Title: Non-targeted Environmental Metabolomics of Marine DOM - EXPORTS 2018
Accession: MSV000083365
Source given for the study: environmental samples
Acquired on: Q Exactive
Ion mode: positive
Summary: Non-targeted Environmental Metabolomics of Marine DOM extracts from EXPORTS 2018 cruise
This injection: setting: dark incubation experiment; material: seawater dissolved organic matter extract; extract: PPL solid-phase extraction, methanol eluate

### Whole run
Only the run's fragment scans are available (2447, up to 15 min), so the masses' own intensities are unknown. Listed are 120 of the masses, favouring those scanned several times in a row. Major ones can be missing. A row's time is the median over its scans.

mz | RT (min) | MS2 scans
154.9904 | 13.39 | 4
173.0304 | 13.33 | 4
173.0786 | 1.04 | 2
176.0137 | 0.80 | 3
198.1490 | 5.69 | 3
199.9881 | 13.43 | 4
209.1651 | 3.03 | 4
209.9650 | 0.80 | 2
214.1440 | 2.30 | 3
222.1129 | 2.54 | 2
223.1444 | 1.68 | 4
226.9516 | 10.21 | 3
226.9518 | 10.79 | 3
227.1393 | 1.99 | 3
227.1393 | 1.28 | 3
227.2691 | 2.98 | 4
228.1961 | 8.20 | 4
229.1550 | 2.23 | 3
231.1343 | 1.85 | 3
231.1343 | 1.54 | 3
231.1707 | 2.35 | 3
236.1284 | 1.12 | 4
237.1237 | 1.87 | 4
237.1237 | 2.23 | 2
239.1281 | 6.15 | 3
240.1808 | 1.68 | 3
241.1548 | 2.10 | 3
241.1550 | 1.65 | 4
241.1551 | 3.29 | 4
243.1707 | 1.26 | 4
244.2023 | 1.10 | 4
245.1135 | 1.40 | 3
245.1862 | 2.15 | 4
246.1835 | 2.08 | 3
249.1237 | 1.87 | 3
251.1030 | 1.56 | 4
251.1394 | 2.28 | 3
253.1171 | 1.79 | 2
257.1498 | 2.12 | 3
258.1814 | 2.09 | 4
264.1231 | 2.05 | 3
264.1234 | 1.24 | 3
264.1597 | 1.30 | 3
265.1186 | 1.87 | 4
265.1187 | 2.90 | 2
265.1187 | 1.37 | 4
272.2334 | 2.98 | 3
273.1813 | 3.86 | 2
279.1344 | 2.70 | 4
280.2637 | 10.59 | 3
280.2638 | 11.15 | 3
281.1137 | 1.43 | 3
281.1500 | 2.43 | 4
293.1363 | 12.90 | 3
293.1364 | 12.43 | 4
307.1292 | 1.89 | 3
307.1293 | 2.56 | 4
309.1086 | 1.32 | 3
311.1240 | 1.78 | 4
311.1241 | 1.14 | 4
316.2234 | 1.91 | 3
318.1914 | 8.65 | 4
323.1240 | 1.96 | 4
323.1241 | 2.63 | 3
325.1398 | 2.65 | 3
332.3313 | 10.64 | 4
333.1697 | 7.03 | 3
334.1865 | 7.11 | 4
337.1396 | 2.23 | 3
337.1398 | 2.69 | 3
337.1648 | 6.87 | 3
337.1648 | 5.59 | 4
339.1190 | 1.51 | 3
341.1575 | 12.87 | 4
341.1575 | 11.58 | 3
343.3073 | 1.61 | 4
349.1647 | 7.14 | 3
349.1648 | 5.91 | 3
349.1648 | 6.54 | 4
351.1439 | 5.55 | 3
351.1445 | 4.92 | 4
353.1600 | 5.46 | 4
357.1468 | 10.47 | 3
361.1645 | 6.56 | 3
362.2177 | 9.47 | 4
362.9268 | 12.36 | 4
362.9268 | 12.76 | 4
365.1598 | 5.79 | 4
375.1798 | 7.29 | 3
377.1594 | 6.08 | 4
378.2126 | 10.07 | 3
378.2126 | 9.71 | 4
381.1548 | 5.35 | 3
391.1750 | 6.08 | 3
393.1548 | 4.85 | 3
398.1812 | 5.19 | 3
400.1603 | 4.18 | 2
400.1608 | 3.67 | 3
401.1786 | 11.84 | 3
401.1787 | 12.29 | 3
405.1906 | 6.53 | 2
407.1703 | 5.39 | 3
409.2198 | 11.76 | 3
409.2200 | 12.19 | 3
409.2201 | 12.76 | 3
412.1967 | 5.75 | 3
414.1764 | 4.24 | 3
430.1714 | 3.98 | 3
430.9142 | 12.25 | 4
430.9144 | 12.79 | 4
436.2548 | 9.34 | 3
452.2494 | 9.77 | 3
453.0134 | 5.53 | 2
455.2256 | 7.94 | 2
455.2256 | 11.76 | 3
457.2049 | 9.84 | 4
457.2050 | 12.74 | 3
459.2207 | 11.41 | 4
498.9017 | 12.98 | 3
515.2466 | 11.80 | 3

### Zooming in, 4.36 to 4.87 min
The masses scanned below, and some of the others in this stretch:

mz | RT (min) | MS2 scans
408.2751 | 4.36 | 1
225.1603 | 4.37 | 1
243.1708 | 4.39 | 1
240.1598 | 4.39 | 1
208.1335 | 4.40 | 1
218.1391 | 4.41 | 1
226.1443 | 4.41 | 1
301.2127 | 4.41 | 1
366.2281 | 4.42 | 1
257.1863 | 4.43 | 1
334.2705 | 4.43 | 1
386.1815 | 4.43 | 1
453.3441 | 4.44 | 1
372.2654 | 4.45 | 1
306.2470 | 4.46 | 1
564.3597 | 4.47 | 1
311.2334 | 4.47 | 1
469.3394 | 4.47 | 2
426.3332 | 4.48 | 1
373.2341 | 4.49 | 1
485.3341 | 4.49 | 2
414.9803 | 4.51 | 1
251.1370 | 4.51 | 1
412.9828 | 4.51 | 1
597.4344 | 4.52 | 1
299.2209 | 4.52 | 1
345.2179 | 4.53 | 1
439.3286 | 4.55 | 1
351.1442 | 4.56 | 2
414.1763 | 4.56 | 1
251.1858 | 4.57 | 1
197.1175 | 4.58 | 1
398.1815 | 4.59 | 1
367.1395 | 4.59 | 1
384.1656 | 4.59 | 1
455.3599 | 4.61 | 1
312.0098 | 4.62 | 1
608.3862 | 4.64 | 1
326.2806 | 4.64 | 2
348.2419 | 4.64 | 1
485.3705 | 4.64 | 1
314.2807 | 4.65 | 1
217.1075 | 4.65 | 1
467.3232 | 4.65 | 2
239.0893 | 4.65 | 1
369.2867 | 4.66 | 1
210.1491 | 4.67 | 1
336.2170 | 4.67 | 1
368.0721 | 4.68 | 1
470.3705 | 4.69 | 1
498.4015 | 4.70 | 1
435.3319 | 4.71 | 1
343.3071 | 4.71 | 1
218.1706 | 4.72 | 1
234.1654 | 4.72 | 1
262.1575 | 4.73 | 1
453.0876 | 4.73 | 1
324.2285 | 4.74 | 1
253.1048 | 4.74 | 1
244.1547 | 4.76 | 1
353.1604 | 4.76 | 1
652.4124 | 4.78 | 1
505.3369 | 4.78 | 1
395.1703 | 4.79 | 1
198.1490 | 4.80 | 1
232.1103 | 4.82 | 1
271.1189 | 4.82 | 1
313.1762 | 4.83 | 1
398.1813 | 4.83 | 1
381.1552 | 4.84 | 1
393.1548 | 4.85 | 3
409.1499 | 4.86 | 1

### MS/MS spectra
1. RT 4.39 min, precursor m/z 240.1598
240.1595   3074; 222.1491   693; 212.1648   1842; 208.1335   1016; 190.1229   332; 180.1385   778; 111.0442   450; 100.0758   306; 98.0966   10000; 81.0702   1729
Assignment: Ion formula C13H22NO3+; adduct and structure open. (p = 1.00).
Annotated peaks: m/z 240.1595 C13H22NO3+ precursor; m/z 222.1491 C13H20NO2+; m/z 212.1648 C12H22NO2+; m/z 208.1335 C12H18NO2+; m/z 180.1385 C11H18NO+; m/z 111.0442 C6H7O2+; m/z 98.0966 C6H12N+; m/z 81.0702 C6H9+

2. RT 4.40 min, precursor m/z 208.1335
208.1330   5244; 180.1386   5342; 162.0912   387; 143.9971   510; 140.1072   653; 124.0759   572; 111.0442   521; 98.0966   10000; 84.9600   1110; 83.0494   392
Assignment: Ion formula C12H18NO2+; adduct and structure open. (p = 0.99).
Annotated peaks: m/z 208.1330 C12H18NO2+ precursor; m/z 180.1386 C11H18NO+; m/z 140.1072 C8H14NO+; m/z 124.0759 C7H10NO+; m/z 111.0442 C6H7O2+; m/z 98.0966 C6H12N+

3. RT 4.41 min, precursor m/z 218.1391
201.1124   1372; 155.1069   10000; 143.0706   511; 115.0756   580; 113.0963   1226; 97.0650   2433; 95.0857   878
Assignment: Ion formula C10H20NO4+; adduct and structure open. (p = 1.00).
Annotated peaks: m/z 201.1124 C10H17O4+; m/z 155.1069 C9H15O2+; m/z 143.0706 C7H11O3+; m/z 115.0756 C6H11O2+; m/z 113.0963 C7H13O+; m/z 97.0650 C6H9O+; m/z 95.0857 C7H11+

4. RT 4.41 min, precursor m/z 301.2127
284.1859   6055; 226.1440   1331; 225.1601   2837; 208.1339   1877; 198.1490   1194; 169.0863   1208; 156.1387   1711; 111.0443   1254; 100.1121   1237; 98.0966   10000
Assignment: Ion formula C15H29N2O4+; adduct and structure open. (p = 0.98).
Annotated peaks: m/z 284.1859 C15H26NO4+; m/z 226.1440 C12H20NO3+; m/z 225.1601 C12H21N2O2+; m/z 208.1339 C12H18NO2+; m/z 198.1490 C11H20NO2+; m/z 169.0863 C9H13O3+; m/z 156.1387 C9H18NO+; m/z 111.0443 C6H7O2+; m/z 100.1121 C6H14N+; m/z 98.0966 C6H12N+

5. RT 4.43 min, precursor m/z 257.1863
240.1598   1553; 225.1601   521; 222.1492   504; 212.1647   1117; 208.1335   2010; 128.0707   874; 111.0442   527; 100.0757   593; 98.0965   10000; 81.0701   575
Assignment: Ion formula C13H25N2O3+; adduct and structure open. (p = 1.00).
Annotated peaks: m/z 240.1598 C13H22NO3+; m/z 225.1601 C12H21N2O2+; m/z 222.1492 C13H20NO2+; m/z 212.1647 C12H22NO2+; m/z 208.1335 C12H18NO2+; m/z 128.0707 C6H10NO2+; m/z 111.0442 C6H7O2+; m/z 100.0757 C5H10NO+; m/z 98.0965 C6H12N+; m/z 81.0701 C6H9+

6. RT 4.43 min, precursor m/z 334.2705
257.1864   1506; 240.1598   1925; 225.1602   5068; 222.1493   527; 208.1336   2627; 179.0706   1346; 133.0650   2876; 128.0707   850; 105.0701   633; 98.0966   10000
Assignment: Low-mass fragments fit 128.0707 C6H10NO2+, 105.0701 C8H9+, 98.0966 C6H12N+. Candidate ion formulas, none certain: C16H36N3O4+ 0.10. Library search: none.

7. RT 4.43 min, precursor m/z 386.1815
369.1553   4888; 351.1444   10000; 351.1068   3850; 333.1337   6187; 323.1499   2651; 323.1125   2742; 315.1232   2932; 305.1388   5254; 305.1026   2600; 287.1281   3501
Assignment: Likely formula C18H24O8 ([M+NH4]+, ion C18H28NO8+). (p = 0.95).
Annotated peaks: m/z 369.1553 C18H25O8+; m/z 351.1444 C18H23O7+; m/z 333.1337 C18H21O6+; m/z 323.1499 C17H23O6+; m/z 323.1125 C16H19O7+; m/z 315.1232 C18H19O5+; m/z 305.1388 C17H21O5+; m/z 305.1026 C16H17O6+; m/z 287.1281 C17H19O4+

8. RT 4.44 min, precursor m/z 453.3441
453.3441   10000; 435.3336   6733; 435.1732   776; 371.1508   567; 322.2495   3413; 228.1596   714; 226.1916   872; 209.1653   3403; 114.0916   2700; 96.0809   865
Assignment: Ion formula C24H45N4O4+; adduct and structure open. (p = 0.99). Class: Lactams.
Annotated peaks: m/z 453.3441 C24H45N4O4+ precursor; m/z 435.3336 C24H43N4O3+; m/z 322.2495 C18H32N3O2+; m/z 228.1596 C12H22NO3+; m/z 226.1916 C12H24N3O+; m/z 209.1653 C12H21N2O+; m/z 114.0916 C6H12NO+; m/z 96.0809 C6H10N+

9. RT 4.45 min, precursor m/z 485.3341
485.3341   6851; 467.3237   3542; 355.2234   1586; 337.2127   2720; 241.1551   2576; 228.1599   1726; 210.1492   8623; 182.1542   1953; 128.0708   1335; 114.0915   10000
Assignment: Likely formula C24H44N4O6 ([M+H]+, ion C24H45N4O6+). (p = 0.99).
Annotated peaks: m/z 485.3341 C24H45N4O6+ precursor; m/z 467.3237 C24H43N4O5+; m/z 355.2234 C18H31N2O5+; m/z 337.2127 C18H29N2O4+; m/z 241.1551 C12H21N2O3+; m/z 228.1599 C12H22NO3+; m/z 210.1492 C12H20NO2+; m/z 182.1542 C11H20NO+; m/z 128.0708 C6H10NO2+; m/z 114.0915 C6H12NO+

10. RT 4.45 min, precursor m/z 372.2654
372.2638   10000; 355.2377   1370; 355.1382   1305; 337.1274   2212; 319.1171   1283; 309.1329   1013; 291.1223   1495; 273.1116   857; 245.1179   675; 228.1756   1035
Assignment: Precursor loses NH3 to 355.2377. No formula scored well. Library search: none.

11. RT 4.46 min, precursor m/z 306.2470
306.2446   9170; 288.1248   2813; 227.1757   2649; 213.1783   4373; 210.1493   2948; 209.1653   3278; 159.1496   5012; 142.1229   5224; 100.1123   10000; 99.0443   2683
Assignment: Low-mass fragments fit 100.1123 C6H14N+, 99.0443 C5H7O2+. No formula scored well. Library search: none.

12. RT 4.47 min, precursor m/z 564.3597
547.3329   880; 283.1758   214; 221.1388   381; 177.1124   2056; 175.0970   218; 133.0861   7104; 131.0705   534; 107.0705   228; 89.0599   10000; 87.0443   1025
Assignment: Level 2: dodecaethylene glycol | C24H50O13 | [M+NH4]+ | OCCOCCOCCOCCOCCOCCOCCOCCOCCOCCOCCOCCO.
Annotated peaks: m/z 547.3329 C24H51O13+; m/z 221.1388 C10H21O5+; m/z 177.1124 C8H17O4+; m/z 175.0970 C8H15O4+; m/z 133.0861 C6H13O3+; m/z 131.0705 C6H11O3+; m/z 89.0599 C4H9O2+; m/z 87.0443 C4H7O2+

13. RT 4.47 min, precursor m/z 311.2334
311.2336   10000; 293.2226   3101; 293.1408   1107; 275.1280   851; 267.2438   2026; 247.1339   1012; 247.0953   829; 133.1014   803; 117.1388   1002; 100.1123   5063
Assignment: Precursor loses H2O to 293.2226, CO2 to 267.2438. Candidate ion formulas, none certain: C17H31N2O3+ 0.81. If right, neutral C17H30N2O3, [M+H]+. If C17H31N2O3+: assigned product ions: 293.2226 C17H29N2O2+, 267.2438 C16H31N2O+, 133.1014 C10H13+, 117.1388 C6H17N2+, 100.1123 C6H14N+. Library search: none.

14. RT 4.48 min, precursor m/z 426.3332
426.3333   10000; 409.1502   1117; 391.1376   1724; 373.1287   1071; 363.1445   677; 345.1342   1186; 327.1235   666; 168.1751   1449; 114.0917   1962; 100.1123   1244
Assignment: Low-mass fragments fit 168.1751 C11H22N+, 114.0917 C6H12NO+, 100.1123 C6H14N+. No formula scored well. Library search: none.

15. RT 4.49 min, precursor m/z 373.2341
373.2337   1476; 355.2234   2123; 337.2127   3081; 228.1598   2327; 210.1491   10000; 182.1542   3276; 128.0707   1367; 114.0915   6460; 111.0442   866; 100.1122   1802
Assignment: [M+H]+ of C18H32N2O6; a weak lead is O=C(O)CCCCC(=O)NCCCCCCNC(=O)CCCCC(=O)O or something close to it. (p = 0.51). Class: Carboxylic acids and derivatives.
Annotated peaks: m/z 373.2337 C18H33N2O6+ precursor; m/z 355.2234 C18H31N2O5+; m/z 337.2127 C18H29N2O4+; m/z 228.1598 C12H22NO3+; m/z 210.1491 C12H20NO2+; m/z 182.1542 C11H20NO+; m/z 128.0707 C6H10NO2+; m/z 114.0915 C6H12NO+; m/z 111.0442 C6H7O2+; m/z 100.1122 C6H14N+
Candidates for C18H32N2O6 [M+H]+, with the chance of each: 25% O=C(O)CCCCC(=O)NCCCCCCNC(=O)CCCCC(=O)O; 75% none of these

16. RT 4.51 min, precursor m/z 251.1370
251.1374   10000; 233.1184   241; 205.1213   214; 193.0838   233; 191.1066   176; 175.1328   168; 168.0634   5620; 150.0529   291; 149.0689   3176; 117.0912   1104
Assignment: Best ion formula, uncertain: C11H20N2NaO3+. (p = 0.51).
Annotated peaks: m/z 251.1374 C11H20N2NaO3+ precursor; m/z 193.0838 C9H14NaO3+; m/z 168.0634 C6H11NNaO3+; m/z 150.0529 C6H9NNaO2+; m/z 149.0689 C6H10N2NaO+; m/z 117.0912 C6H13O2+

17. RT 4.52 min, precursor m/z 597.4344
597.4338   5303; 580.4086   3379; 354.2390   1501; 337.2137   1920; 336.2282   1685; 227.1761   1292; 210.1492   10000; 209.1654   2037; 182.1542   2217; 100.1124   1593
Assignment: Likely formula C30H56N6O6 ([M+H]+, ion C30H57N6O6+). (p = 0.95). Class: Fatty Acyls.
Annotated peaks: m/z 597.4338 C30H57N6O6+ precursor; m/z 580.4086 C30H54N5O6+; m/z 354.2390 C18H32N3O4+; m/z 337.2137 C18H29N2O4+; m/z 336.2282 C18H30N3O3+; m/z 227.1761 C12H23N2O2+; m/z 210.1492 C12H20NO2+; m/z 209.1654 C12H21N2O+; m/z 182.1542 C11H20NO+; m/z 100.1124 C6H14N+
Candidates for C30H56N6O6 [M+H]+, with the chance of each: 14% NC(=O)CCCCC(=O)NCCCCCCNC(=O)CCCCC(=O)NCCCCCCNC(=O)CCCCC(N)=O (in silico); 86% none of these

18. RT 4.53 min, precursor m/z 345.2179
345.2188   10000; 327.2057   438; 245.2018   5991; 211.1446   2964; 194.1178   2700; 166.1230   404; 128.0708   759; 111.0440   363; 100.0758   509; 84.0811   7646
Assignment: Likely formula C20H28N2O3 ([M+H]+, ion C20H29N2O3+). (p = 0.79).
Annotated peaks: m/z 345.2188 C20H29N2O3+ precursor; m/z 245.2018 C16H25N2+; m/z 211.1446 C11H19N2O2+; m/z 194.1178 C11H16NO2+; m/z 166.1230 C10H16NO+; m/z 128.0708 C6H10NO2+; m/z 111.0440 C6H7O2+; m/z 100.0758 C5H10NO+; m/z 84.0811 C5H10N+

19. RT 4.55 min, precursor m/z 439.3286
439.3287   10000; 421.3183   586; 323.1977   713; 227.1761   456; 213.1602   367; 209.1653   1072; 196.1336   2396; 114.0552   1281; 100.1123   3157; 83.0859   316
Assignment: Likely formula C23H42N4O4 ([M+H]+, ion C23H43N4O4+). (p = 0.85).
Annotated peaks: m/z 439.3287 C23H43N4O4+ precursor; m/z 421.3183 C23H41N4O3+; m/z 323.1977 C17H27N2O4+; m/z 227.1761 C12H23N2O2+; m/z 213.1602 C11H21N2O2+; m/z 209.1653 C12H21N2O+; m/z 196.1336 C11H18NO2+; m/z 114.0552 C5H8NO2+; m/z 100.1123 C6H14N+; m/z 83.0859 C6H11+
Candidates for C23H42N4O4 [M+H]+, with the chance of each: 17% O=C1CCCCC(=O)NCCCCCCNC(=O)CCCC(=O)NCCCCCCN1 (in silico); 83% none of these

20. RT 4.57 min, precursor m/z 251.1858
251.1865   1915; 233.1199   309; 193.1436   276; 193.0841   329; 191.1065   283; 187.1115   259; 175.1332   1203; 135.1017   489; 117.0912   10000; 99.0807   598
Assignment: Likely formula C12H26O5 ([M+H]+, ion C12H27O5+). (p = 0.99). Class: Organooxygen compounds.
Annotated peaks: m/z 251.1865 C12H27O5+ precursor; m/z 175.1332 C9H19O3+; m/z 135.1017 C6H15O3+; m/z 117.0912 C6H13O2+; m/z 99.0807 C6H11O+

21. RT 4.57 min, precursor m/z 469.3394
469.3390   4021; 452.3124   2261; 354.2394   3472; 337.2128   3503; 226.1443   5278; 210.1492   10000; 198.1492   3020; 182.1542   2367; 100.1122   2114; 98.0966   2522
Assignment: Likely formula C24H44N4O5 ([M+H]+, ion C24H45N4O5+). (p = 0.97). Class: Fatty Acyls.
Annotated peaks: m/z 469.3390 C24H45N4O5+ precursor; m/z 452.3124 C24H42N3O5+; m/z 354.2394 C18H32N3O4+; m/z 337.2128 C18H29N2O4+; m/z 226.1443 C12H20NO3+; m/z 210.1492 C12H20NO2+; m/z 198.1492 C11H20NO2+; m/z 182.1542 C11H20NO+; m/z 100.1122 C6H14N+; m/z 98.0966 C6H12N+

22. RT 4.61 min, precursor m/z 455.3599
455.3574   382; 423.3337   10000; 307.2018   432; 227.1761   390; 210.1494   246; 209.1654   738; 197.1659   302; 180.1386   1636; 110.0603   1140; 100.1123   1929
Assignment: Precursor loses CH4O to 423.3337. Candidate ion formulas, none certain: C24H47N4O4+ 0.75. If right, neutral C24H46N4O4, [M+H]+. If C24H47N4O4+: fragment formulas: 423.3337 C23H43N4O3+, 209.1654 C12H21N2O+, 180.1386 C11H18NO+, 110.0603 C6H8NO+, 100.1123 C6H14N+. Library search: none.

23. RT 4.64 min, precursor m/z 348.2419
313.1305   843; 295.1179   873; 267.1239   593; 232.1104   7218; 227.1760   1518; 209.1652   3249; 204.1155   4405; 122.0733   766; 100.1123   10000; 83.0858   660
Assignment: Low-mass fragments fit 100.1123 C6H14N+, 83.0858 C6H11+. No formula scored well. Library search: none.

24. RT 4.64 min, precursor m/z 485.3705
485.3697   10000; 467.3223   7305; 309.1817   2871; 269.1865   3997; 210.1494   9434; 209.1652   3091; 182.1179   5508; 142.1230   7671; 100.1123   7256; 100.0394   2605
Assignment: Likely formula C25H48N4O5 ([M+H]+, ion C25H49N4O5+). This scan alone may not settle the call. (p = 0.90).
Annotated peaks: m/z 485.3697 C25H49N4O5+ precursor; m/z 269.1865 C14H25N2O3+; m/z 210.1494 C12H20NO2+; m/z 209.1652 C12H21N2O+; m/z 182.1179 C10H16NO2+; m/z 142.1230 C8H16NO+; m/z 100.1123 C6H14N+; m/z 100.0394 C4H6NO2+

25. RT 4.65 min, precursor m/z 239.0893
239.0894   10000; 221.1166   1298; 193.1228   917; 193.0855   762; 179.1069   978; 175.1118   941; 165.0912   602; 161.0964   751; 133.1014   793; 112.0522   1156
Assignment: Best ion formula, uncertain: C10H16NaO5+. This spectrum alone may not be enough to confirm it. (p = 0.69).
Annotated peaks: m/z 239.0894 C10H16NaO5+ precursor; m/z 165.0912 C10H13O2+

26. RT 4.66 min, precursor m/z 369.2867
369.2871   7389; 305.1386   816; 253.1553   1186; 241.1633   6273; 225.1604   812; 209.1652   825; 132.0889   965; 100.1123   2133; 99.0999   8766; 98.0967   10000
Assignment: Low-mass fragments fit 100.1123 C6H14N+, 98.0967 C6H12N+. No formula scored well. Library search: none.

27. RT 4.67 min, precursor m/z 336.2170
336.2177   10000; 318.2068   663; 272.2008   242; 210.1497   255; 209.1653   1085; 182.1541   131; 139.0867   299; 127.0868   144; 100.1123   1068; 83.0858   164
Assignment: Precursor loses H2O to 318.2068, CH2O2 + H2O to 272.2008. Low-mass fragments fit 127.0868 C6H11N2O+, 100.1123 C6H14N+, 83.0858 C6H11+. No formula scored well. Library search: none.

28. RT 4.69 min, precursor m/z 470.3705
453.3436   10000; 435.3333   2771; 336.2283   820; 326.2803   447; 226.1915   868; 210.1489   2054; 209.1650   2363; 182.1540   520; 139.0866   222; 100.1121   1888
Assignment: Tentatively O=C1CCCCC(=O)NCCCCCCNC(=O)CCCCC(=O)NCCCCCCN1 (C24H44N4O4, [M+NH4]+). (p = 0.68). Class: Lactams.
Annotated peaks: m/z 453.3436 C24H45N4O4+; m/z 435.3333 C24H43N4O3+; m/z 326.2803 C18H36N3O2+; m/z 226.1915 C12H24N3O+; m/z 210.1489 C12H20NO2+; m/z 209.1650 C12H21N2O+; m/z 182.1540 C11H20NO+; m/z 100.1121 C6H14N+
Candidates for C24H44N4O4 [M+NH4]+, with the chance of each: 68% O=C1CCCCC(=O)NCCCCCCNC(=O)CCCCC(=O)NCCCCCCN1; 32% none of these

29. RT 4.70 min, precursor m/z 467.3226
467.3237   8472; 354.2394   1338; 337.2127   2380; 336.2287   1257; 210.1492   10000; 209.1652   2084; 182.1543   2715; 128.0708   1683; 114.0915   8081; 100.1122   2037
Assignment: Likely formula C24H42N4O5 ([M+H]+, ion C24H43N4O5+). (p = 0.82).
Annotated peaks: m/z 467.3237 C24H43N4O5+ precursor; m/z 354.2394 C18H32N3O4+; m/z 337.2127 C18H29N2O4+; m/z 336.2287 C18H30N3O3+; m/z 210.1492 C12H20NO2+; m/z 209.1652 C12H21N2O+; m/z 182.1543 C11H20NO+; m/z 128.0708 C6H10NO2+; m/z 114.0915 C6H12NO+; m/z 100.1122 C6H14N+

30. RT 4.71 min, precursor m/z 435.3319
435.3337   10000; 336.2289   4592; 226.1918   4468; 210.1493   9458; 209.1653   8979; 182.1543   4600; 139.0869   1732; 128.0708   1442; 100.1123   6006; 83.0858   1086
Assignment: Appears at about the same time as scan 28, and the two masses fit one molecule, C24H44N4O4, as [M+NH4]+ there and [M+H-H2O]+ here. So this ion is probably C24H43N4O3+.
Annotated peaks: m/z 435.3337 C24H43N4O3+ precursor; m/z 336.2289 C18H30N3O3+; m/z 226.1918 C12H24N3O+; m/z 210.1493 C12H20NO2+; m/z 209.1653 C12H21N2O+; m/z 182.1543 C11H20NO+; m/z 139.0869 C7H11N2O+; m/z 128.0708 C6H10NO2+; m/z 100.1123 C6H14N+; m/z 83.0858 C6H11+

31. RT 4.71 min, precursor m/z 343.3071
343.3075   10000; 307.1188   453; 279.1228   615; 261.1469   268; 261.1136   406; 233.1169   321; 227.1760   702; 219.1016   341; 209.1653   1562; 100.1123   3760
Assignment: Low-mass fragments fit 100.1123 C6H14N+. Candidate ion formulas, none certain: C18H39N4O2+ 0.42. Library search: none.

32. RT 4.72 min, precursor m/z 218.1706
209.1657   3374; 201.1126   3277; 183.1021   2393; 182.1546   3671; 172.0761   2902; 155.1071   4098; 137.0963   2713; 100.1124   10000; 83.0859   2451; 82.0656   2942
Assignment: Low-mass fragments fit 100.1124 C6H14N+, 83.0859 C6H11+. No formula scored well. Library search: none.

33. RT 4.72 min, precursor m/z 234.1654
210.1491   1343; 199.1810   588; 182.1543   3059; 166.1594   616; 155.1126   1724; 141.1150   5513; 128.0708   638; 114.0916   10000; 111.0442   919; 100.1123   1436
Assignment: Low-mass fragments fit 114.0916 C6H12NO+, 100.1123 C6H14N+. No formula scored well. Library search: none.

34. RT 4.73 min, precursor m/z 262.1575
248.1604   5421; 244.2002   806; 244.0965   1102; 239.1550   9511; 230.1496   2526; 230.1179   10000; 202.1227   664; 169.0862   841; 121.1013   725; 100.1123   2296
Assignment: Low-mass fragments fit 121.1013 C9H13+, 100.1123 C6H14N+. No formula scored well. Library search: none.

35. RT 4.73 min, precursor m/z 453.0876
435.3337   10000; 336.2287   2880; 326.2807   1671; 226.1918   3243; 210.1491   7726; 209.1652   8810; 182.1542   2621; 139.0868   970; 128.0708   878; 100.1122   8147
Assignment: Low-mass fragments fit 139.0868 C7H11N2O+, 128.0708 C6H10NO2+, 100.1122 C6H14N+. No formula scored well. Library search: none.

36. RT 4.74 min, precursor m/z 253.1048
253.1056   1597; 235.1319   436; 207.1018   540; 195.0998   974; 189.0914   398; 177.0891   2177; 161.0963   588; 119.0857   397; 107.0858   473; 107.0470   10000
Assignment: Likely formula C11H18O5 ([M+Na]+, ion C11H18NaO5+). Another ion of the same compound would help confirm this. (p = 0.76).
Annotated peaks: m/z 253.1056 C11H18NaO5+ precursor; m/z 195.0998 C9H16NaO3+; m/z 177.0891 C9H14NaO2+; m/z 161.0963 C11H13O+; m/z 107.0858 C8H11+; m/z 107.0470 C5H8NaO+

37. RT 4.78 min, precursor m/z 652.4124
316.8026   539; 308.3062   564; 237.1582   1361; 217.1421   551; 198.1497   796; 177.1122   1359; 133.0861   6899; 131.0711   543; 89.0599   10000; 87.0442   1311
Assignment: Likely HO-PEG14-OH, OCCOCCOCCOCCOCCOCCOCCOCCOCCOCCOCCOCCOCCOCCO (C28H58O15, [M+NH4]+). (p = 0.83).
Annotated peaks: m/z 198.1497 C11H20NO2+; m/z 177.1122 C8H17O4+; m/z 133.0861 C6H13O3+; m/z 131.0711 C6H11O3+; m/z 89.0599 C4H9O2+; m/z 87.0442 C4H7O2+
Candidates for C28H58O15 [M+NH4]+, with the chance of each: 83% HO-PEG14-OH, OCCOCCOCCOCCOCCOCCOCCOCCOCCOCCOCCOCCOCCOCCO; 17% none of these

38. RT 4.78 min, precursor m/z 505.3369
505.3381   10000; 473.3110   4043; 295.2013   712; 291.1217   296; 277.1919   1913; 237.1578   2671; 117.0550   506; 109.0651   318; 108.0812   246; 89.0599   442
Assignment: Precursor loses CH4O to 473.3110. Low-mass fragments fit 117.0550 C5H9O3+, 109.0651 C7H9O+, 108.0812 C7H10N+, 89.0599 C4H9O2+. No formula scored well. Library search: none.

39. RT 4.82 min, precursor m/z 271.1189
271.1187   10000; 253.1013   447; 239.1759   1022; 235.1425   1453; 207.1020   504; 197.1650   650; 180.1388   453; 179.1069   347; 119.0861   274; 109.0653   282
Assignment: Precursor loses HCl to 235.1425, CH2O2 + H2O to 207.1020, C6H10O5 to 109.0653. Low-mass fragments fit 119.0861 C9H11+, 109.0653 C7H9O+. No formula scored well. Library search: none.

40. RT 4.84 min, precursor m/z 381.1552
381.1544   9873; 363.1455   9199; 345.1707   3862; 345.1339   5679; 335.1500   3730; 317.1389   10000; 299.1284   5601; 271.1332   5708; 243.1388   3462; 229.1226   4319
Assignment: Ion formula C19H25O8+; adduct and structure open. (p = 1.00).
Annotated peaks: m/z 381.1544 C19H25O8+ precursor; m/z 363.1455 C19H23O7+; m/z 345.1339 C19H21O6+; m/z 335.1500 C18H23O6+; m/z 317.1389 C18H21O5+; m/z 299.1284 C18H19O4+; m/z 271.1332 C17H19O3+; m/z 243.1388 C16H19O2+; m/z 229.1226 C15H17O2+

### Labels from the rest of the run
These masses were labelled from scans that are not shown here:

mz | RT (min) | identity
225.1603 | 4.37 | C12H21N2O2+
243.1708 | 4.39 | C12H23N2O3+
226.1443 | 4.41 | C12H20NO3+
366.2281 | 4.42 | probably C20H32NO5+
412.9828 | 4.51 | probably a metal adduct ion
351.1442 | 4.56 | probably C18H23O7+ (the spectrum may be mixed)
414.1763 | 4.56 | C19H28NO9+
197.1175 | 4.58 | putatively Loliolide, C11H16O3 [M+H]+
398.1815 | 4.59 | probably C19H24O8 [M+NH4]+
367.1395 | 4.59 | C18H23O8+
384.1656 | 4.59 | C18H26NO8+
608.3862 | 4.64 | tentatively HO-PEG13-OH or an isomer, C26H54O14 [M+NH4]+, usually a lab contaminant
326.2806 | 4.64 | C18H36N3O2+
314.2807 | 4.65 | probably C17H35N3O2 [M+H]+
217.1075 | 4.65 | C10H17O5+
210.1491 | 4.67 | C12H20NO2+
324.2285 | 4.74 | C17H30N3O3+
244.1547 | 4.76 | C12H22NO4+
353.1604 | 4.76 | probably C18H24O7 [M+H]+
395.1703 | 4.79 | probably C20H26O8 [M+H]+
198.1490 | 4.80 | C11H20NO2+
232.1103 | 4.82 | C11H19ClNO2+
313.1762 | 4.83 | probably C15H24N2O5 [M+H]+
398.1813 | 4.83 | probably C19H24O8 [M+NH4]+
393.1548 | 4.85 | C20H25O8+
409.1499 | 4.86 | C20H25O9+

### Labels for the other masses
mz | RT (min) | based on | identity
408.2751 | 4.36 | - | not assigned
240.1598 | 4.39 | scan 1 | C13H22NO3+
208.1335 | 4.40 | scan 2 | C12H18NO2+
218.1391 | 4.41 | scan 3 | C10H20NO4+
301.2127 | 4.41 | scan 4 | C15H29N2O4+
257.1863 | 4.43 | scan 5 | C13H25N2O3+
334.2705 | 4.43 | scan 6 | not assigned
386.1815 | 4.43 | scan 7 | probably C18H24O8 [M+NH4]+
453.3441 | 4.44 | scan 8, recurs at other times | C24H45N4O4+ (perhaps background, or a peak's tail)
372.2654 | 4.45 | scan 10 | not assigned
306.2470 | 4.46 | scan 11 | not assigned
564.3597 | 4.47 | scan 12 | putatively dodecaethylene glycol, C24H50O13 [M+NH4]+, usually a lab contaminant
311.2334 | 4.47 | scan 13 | not assigned
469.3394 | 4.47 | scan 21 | probably C24H44N4O5 [M+H]+
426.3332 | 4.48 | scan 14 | not assigned
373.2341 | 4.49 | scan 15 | tentatively O=C(O)CCCCC(=O)NCCCCCCNC(=O)CCCCC(=O)O or an isomer, C18H32N2O6 [M+H]+, usually a lab contaminant
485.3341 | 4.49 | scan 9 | probably C24H44N4O6 [M+H]+
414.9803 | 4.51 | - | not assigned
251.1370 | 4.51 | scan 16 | tentatively C11H20N2NaO3+
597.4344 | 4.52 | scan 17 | probably C30H56N6O6 [M+H]+
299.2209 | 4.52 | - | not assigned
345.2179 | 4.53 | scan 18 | probably C20H28N2O3 [M+H]+
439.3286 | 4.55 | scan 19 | probably C23H42N4O4 [M+H]+
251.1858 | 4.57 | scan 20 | probably C12H26O5 [M+H]+
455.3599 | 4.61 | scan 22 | not assigned
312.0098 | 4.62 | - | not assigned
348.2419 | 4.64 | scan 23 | not assigned
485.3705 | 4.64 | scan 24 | probably C25H48N4O5 [M+H]+
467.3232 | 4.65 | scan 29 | probably C24H42N4O5 [M+H]+
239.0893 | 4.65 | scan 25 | tentatively C10H16NaO5+
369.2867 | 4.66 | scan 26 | not assigned
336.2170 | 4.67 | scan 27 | not assigned
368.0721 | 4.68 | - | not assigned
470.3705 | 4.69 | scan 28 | tentatively O=C1CCCCC(=O)NCCCCCCNC(=O)CCCCC(=O)NCCCCCCN1, C24H44N4O4 [M+NH4]+, usually a lab contaminant
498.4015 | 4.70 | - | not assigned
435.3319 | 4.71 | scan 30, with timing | probably [M+H-H2O]+ of the molecule that gives 470.3705 (tentatively O=C1CCCCC(=O)NCCCCCCNC(=O)CCCCC(=O)NCCCCCCN1), usually a lab contaminant
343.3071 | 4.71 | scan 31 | not assigned
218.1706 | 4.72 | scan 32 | not assigned
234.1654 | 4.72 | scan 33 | not assigned
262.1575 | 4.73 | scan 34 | not assigned
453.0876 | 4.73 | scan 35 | not assigned
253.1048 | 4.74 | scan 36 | probably C11H18O5 [M+Na]+
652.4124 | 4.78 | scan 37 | likely HO-PEG14-OH, C28H58O15 [M+NH4]+, usually a lab contaminant
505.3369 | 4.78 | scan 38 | not assigned
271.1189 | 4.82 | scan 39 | not assigned
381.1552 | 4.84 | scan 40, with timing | probably [M+H]+ of the molecule that gives 398.1813 (C19H24O8)

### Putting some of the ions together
- At 4.69 min, 2 masses probably come from one molecule, tentatively O=C1CCCCC(=O)NCCCCCCNC(=O)CCCCC(=O)NCCCCCCN1 (C24H44N4O4), usually a lab contaminant: 470.3705 [M+NH4]+ and 435.3319 [M+H-H2O]+.
- At 4.83 min, 2 masses probably come from one molecule, C19H24O8: 398.1813 [M+NH4]+ and 381.1552 [M+H]+.